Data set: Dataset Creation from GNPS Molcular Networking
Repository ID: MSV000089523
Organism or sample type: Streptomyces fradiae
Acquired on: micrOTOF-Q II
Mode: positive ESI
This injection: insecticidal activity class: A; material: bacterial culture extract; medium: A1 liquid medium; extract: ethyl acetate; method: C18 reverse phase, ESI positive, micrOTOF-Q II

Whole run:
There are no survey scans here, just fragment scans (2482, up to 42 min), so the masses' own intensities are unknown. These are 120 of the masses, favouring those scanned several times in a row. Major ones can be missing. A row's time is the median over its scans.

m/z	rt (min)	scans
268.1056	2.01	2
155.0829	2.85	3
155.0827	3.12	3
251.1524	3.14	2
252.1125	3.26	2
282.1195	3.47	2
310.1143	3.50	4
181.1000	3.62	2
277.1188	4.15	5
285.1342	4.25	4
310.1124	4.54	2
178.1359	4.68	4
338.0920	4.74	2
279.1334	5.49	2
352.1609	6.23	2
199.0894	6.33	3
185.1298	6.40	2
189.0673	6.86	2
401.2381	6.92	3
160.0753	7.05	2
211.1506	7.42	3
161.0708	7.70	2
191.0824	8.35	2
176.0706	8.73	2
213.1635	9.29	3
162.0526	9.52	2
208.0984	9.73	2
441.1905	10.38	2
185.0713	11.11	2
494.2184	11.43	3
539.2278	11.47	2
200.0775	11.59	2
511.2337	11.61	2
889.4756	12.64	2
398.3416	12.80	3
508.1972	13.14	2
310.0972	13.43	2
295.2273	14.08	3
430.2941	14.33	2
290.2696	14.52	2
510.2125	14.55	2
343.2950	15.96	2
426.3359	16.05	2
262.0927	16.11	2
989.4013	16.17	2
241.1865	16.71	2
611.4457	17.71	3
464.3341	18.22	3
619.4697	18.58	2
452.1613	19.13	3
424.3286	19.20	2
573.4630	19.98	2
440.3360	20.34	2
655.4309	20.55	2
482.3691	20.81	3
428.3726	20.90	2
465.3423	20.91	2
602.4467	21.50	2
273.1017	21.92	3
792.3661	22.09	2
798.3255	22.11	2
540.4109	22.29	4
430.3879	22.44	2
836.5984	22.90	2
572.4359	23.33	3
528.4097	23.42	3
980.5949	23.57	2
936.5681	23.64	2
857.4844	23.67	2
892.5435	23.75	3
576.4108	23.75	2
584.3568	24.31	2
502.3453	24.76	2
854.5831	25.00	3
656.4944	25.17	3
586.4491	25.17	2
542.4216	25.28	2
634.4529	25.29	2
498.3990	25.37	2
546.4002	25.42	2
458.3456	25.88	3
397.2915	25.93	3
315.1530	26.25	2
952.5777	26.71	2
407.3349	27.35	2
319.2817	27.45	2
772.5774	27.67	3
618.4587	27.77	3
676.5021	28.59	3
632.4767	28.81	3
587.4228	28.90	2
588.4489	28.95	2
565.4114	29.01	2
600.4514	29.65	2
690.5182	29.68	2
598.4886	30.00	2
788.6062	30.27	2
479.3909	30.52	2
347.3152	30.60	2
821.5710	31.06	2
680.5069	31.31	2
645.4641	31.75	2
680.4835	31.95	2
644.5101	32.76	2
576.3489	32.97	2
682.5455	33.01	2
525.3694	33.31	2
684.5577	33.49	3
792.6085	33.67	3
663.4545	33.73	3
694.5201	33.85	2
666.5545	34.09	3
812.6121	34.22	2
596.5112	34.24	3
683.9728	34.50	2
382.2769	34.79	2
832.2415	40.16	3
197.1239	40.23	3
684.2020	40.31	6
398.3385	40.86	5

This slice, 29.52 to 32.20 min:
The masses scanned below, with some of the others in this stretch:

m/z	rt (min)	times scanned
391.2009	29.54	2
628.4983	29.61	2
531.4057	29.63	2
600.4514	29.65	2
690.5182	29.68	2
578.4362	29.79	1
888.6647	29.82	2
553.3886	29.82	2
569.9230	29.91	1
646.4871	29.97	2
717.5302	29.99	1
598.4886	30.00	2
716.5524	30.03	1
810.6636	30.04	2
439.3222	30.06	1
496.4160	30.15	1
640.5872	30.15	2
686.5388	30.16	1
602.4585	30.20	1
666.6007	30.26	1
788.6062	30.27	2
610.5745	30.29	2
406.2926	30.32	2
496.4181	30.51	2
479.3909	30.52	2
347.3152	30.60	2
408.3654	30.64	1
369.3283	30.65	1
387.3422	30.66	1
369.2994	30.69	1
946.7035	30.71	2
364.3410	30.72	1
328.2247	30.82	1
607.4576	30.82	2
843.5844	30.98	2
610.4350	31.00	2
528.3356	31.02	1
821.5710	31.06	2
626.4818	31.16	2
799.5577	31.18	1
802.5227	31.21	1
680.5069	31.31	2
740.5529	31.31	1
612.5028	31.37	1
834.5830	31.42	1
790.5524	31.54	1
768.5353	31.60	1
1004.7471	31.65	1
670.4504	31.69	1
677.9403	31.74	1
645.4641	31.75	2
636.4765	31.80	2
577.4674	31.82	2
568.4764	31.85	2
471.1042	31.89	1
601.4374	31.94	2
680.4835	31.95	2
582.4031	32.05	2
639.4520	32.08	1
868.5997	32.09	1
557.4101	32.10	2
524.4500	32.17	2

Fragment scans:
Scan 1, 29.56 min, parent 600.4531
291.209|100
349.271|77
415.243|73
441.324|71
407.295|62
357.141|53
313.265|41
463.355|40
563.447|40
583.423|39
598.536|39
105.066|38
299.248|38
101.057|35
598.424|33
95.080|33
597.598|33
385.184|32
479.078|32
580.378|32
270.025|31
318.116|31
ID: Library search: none. Candidate ion formulas, none certain: C32H62N3O7+, score 0.11. Losses from the precursor: NH3 to 583.423.

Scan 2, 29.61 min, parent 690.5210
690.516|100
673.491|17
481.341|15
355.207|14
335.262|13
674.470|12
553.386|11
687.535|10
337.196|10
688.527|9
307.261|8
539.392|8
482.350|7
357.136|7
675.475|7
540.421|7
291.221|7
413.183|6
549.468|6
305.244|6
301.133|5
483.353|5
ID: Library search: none. Candidate ion formulas, none certain: C36H72N3O9+, score 0.10; C43H68N3O4+, score 0.08. Losses from the precursor: NH3 to 673.491.

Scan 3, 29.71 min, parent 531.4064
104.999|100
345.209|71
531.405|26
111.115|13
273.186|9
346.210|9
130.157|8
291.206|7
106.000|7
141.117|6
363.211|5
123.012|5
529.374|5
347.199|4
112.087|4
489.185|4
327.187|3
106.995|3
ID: Likely formula C30H58O5S ([M+H]+, ion C30H59O5S+). Class: Carboxylic acids and derivatives.
Fragment ions: 531.405 = precursor; 345.209 = C18H33O4S+; 123.012 = C3H7O3S+; 111.115 = C8H15+; 104.999 = C3H5O2S+
Ranked candidates for C30H58O5S [M+H]+: Didodecyl 3,3'-sulphinylbispropionate, CCCCCCCCCCCCOC(=O)CC[S+]([O-])CCC(=O)OCCCCCCCCCCCC: 15%; CCCCCCCCCCCCOC(=O)CCSCCC(=O)OCCCCCCC(O)CCCCC: 14%; other: 71%

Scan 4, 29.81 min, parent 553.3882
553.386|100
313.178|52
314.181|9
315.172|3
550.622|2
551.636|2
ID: Ion formula probably C30H58NaO5S+.
Ranked candidates for C30H58O5S [M+Na]+: Didodecyl 3,3'-sulphinylbispropionate, CCCCCCCCCCCCOC(=O)CC[S+]([O-])CCC(=O)OCCCCCCCCCCCC: 37%; other: 63%

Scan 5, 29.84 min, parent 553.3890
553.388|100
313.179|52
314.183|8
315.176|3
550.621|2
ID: Likely formula C30H58O5S ([M+Na]+, ion C30H58NaO5S+).
Ranked candidates for C30H58O5S [M+Na]+: Didodecyl 3,3'-sulphinylbispropionate, CCCCCCCCCCCCOC(=O)CC[S+]([O-])CCC(=O)OCCCCCCCCCCCC: 37%; other: 63%

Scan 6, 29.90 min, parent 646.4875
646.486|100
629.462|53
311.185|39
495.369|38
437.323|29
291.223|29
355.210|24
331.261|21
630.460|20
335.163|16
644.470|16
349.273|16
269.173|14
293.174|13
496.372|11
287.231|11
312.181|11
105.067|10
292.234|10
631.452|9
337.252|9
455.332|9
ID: Ion formula probably C35H68NO9+.
Fragment ions: 646.486 = precursor; 630.460 = C34H64NO9+; 629.462 = C35H65O9+; 455.332 = C26H47O6+; 355.210 = C19H31O6+; 349.273 = C22H37O3+; 337.252 = C24H33O+; 331.261 = C22H35O2+; 312.181 = C16H26NO5+; 311.185 = C17H27O5+; 293.174 = C17H25O4+; 269.173 = C15H25O4+

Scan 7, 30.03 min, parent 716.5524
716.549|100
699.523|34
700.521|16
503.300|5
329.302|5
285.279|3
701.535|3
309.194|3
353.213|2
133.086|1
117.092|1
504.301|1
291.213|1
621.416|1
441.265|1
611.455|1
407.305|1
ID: Ion formula C36H78NO12+; adduct and structure open. Class: Organooxygen compounds.
Fragment ions: 716.549 = precursor; 700.521 = C35H74NO12+; 699.523 = C36H75O12+; 503.300 = C22H47O12+; 329.302 = C20H41O3+; 285.279 = C18H37O2+; 133.086 = C6H13O3+; 117.092 = C6H13O2+

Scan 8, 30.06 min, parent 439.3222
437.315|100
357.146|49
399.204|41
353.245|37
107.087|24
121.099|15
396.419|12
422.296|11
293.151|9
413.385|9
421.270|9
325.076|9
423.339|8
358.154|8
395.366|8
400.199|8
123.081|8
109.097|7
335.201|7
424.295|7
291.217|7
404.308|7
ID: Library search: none. No confident formula. Losses from the precursor: NH3 to 422.296. Fragments with one fitting formula: 107.087 C8H11+.

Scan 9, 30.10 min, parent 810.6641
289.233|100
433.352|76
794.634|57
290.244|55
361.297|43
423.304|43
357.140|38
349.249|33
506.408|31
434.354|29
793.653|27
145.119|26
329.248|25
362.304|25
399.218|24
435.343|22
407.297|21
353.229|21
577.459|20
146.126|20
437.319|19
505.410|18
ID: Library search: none. No confident formula. Fragments with one fitting formula: 146.126 C6H16N3O+.

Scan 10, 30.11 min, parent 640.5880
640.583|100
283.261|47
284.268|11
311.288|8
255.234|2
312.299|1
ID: Ion formula probably C39H78NO5+.
Fragment ions: 640.583 = precursor; 283.261 = C18H35O2+

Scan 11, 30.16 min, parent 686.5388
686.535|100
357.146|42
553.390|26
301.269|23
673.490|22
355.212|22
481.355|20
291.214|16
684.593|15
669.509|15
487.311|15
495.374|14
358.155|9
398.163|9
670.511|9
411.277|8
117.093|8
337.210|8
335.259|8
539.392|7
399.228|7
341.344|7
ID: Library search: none. No confident formula. Losses from the precursor: NH3 to 669.509.

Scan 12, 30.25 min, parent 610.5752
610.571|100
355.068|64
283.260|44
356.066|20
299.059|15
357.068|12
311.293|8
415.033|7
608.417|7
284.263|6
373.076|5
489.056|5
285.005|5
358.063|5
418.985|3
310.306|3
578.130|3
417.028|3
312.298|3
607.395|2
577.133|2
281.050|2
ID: Ion formula probably C38H76NO4+.

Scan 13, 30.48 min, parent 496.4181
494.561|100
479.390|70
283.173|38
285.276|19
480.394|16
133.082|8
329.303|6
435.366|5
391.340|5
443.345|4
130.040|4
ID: Likely formula C26H54O7 ([M+NH4]+, ion C26H58NO7+).

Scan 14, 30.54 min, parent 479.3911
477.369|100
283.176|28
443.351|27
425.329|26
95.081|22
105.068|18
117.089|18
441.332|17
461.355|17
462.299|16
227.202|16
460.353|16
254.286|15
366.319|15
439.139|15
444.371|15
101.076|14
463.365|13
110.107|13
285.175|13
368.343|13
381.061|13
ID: Comes out with scan 13, and the two masses fit one molecule, C26H54O7, as [M+NH4]+ there and [M+H]+ here. The ion is then C26H55O7+.

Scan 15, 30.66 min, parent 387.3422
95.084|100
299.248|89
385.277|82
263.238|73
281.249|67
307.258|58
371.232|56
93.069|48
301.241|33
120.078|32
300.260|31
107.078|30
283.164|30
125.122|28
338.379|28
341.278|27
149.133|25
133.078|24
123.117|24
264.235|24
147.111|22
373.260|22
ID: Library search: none. No confident formula. Fragments with one fitting formula: 149.133 C11H17+, 123.117 C9H15+.

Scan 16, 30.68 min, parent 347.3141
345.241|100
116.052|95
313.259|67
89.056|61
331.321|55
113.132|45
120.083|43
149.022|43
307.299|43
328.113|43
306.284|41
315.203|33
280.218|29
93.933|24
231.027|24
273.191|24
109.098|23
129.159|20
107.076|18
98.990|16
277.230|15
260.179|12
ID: Ion formula probably C20H43O4+. Another ion of the same compound would help confirm this. Much of the strong signal is not assigned to this ion.

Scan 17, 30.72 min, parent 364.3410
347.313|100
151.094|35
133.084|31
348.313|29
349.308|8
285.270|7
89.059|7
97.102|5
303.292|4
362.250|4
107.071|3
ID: Ion formula C20H46NO4+; adduct and structure open. Class: Organooxygen compounds.
Fragment ions: 348.313 = C19H42NO4+; 347.313 = C20H43O4+; 151.094 = C6H15O4+; 97.102 = C7H13+

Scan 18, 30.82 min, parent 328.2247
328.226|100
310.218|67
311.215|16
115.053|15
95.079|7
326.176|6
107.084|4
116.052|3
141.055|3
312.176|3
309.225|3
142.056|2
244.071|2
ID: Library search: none. Candidate ion formulas, none certain: C21H30NO2+, score 0.81. The first would be C21H29NO2 as [M+H]+. If C21H30NO2+: assigned ions: 310.218 C21H28NO+, 115.053 C9H7+, 107.084 C8H11+.

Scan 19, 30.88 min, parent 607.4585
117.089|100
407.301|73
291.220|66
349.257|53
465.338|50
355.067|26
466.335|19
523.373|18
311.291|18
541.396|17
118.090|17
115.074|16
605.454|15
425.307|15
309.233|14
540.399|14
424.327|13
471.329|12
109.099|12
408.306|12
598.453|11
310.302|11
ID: Reads as siloxane background ion. This scan alone may not settle the call.

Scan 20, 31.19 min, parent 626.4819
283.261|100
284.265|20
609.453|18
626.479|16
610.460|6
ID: Likely CCCCCCCCCCCCCCCC(=O)OCCOCCOCCOCCOCCOCCOCCOCCO or a close isomer (C32H64O10, [M+NH4]+).
Fragment ions: 626.479 = precursor; 609.453 = C32H65O10+; 283.261 = C18H35O2+

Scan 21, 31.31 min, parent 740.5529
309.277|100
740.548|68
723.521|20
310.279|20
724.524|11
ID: Likely formula C38H74O12 ([M+NH4]+, ion C38H78NO12+). Class: Fatty Acyls.
Fragment ions: 740.548 = precursor; 724.524 = C37H74NO12+; 723.521 = C38H75O12+; 309.277 = C20H37O2+
Ranked candidates for C38H74O12 [M+NH4]+: CCCCCCCCC=CCCCCCCCC(=O)OCCOCCOCCOCCOCCOCCOCCOCCOCCOCCO (in silico): 19%; other: 81%

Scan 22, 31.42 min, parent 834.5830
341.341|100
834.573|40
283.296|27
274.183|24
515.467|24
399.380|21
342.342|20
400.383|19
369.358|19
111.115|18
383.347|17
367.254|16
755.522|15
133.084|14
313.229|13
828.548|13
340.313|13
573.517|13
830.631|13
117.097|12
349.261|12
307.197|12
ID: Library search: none. No confident formula. Fragments with one fitting formula: 111.115 C8H15+.

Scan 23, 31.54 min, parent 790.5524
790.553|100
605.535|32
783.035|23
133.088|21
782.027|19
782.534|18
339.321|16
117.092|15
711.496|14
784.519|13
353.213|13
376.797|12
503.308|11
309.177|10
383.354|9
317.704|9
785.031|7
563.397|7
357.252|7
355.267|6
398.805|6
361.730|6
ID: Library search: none. No confident formula.

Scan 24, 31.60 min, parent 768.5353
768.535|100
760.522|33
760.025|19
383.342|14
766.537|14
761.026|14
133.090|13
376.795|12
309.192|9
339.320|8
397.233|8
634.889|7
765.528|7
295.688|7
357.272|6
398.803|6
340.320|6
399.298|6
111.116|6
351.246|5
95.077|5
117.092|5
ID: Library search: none. No confident formula. Fragments with one fitting formula: 111.116 C8H15+.

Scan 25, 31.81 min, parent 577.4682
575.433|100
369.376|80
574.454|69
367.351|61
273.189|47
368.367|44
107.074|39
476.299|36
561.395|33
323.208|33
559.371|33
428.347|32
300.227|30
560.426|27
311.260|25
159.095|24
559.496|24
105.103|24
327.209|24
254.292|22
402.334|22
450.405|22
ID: Ion formula C32H65O8+; adduct and structure open. Another ion of the same compound would help confirm this. Much of the strong signal is not assigned to this ion.

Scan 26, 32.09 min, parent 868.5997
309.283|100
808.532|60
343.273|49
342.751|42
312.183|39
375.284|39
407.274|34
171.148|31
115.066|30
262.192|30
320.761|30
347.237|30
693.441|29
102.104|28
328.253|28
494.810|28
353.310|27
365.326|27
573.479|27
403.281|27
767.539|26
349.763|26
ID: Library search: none. No confident formula. Fragments with one fitting formula: 102.104 C4H12N3+.

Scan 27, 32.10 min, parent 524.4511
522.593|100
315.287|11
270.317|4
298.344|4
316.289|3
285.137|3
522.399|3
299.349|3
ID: Ion formula probably C28H62NO7+. Much of the strong signal is not assigned to this ion.

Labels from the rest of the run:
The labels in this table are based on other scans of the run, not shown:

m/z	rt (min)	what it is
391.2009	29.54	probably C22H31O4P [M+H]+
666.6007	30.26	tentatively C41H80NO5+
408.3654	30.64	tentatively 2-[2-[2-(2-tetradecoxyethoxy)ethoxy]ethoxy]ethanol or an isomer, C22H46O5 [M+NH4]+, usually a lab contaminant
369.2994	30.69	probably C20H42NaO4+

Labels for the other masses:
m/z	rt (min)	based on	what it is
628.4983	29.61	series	probably an ethoxylated polymer, one of a series 44.026 Da apart in neutral mass
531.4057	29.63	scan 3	probably C30H58O5S [M+H]+
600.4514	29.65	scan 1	unknown
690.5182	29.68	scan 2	unknown
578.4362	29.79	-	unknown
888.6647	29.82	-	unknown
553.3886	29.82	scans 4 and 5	probably C30H58O5S [M+Na]+
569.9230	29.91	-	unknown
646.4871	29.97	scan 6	tentatively C35H68NO9+
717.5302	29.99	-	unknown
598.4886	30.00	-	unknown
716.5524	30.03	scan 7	C36H78NO12+, in a PEG-type series, so probably a contaminant
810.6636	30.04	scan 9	unknown
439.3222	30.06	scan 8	unknown
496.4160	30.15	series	probably an ethoxylated polymer, one of a series 44.026 Da apart in neutral mass
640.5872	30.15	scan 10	tentatively C39H78NO5+
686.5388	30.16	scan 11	unknown
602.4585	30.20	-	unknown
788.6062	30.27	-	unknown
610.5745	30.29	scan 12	tentatively C38H76NO4+
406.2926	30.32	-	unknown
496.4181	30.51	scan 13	probably C26H54O7 [M+NH4]+, in a PEG-type series, so probably a contaminant
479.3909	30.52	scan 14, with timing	probably [M+H]+ of the molecule that gives 496.4181 (C26H54O7), in a PEG-type series, so probably a contaminant
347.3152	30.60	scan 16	tentatively C20H43O4+ (the spectrum may be mixed)
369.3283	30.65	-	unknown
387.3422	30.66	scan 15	unknown
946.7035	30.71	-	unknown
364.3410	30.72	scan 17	C20H46NO4+
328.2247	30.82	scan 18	unknown
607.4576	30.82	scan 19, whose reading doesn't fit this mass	unknown
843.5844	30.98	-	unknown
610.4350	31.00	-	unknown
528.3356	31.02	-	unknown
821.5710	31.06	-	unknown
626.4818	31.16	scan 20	likely CCCCCCCCCCCCCCCC(=O)OCCOCCOCCOCCOCCOCCOCCOCCO or an isomer, C32H64O10 [M+NH4]+, usually a lab contaminant
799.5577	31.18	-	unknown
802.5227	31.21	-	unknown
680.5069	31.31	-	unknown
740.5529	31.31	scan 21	probably C38H74O12 [M+NH4]+
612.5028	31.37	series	probably an ethoxylated polymer, one of a series 44.026 Da apart in neutral mass
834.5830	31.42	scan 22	unknown
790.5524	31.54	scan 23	unknown
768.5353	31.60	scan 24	unknown
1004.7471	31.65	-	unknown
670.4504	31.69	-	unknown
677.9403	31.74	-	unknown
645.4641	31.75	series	probably an ethoxylated polymer, one of a series 44.026 Da apart in neutral mass
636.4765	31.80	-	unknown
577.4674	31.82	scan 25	probably C32H65O8+ (the spectrum may be mixed)
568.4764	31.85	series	probably an ethoxylated polymer, one of a series 44.026 Da apart in neutral mass
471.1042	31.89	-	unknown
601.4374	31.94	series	probably an ethoxylated polymer, one of a series 44.026 Da apart in neutral mass
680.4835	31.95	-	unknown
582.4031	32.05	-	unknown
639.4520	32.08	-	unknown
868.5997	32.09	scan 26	unknown
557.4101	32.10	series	probably an ethoxylated polymer, one of a series 44.026 Da apart in neutral mass
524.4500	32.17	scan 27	tentatively C28H62NO7+ (the spectrum may be mixed), in a PEG-type series, so probably a contaminant

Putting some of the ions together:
- At 30.51 min, 2 masses probably come from one molecule, C26H54O7, in a PEG-type series, so probably a contaminant: 496.4181 [M+NH4]+ and 479.3909 [M+H]+.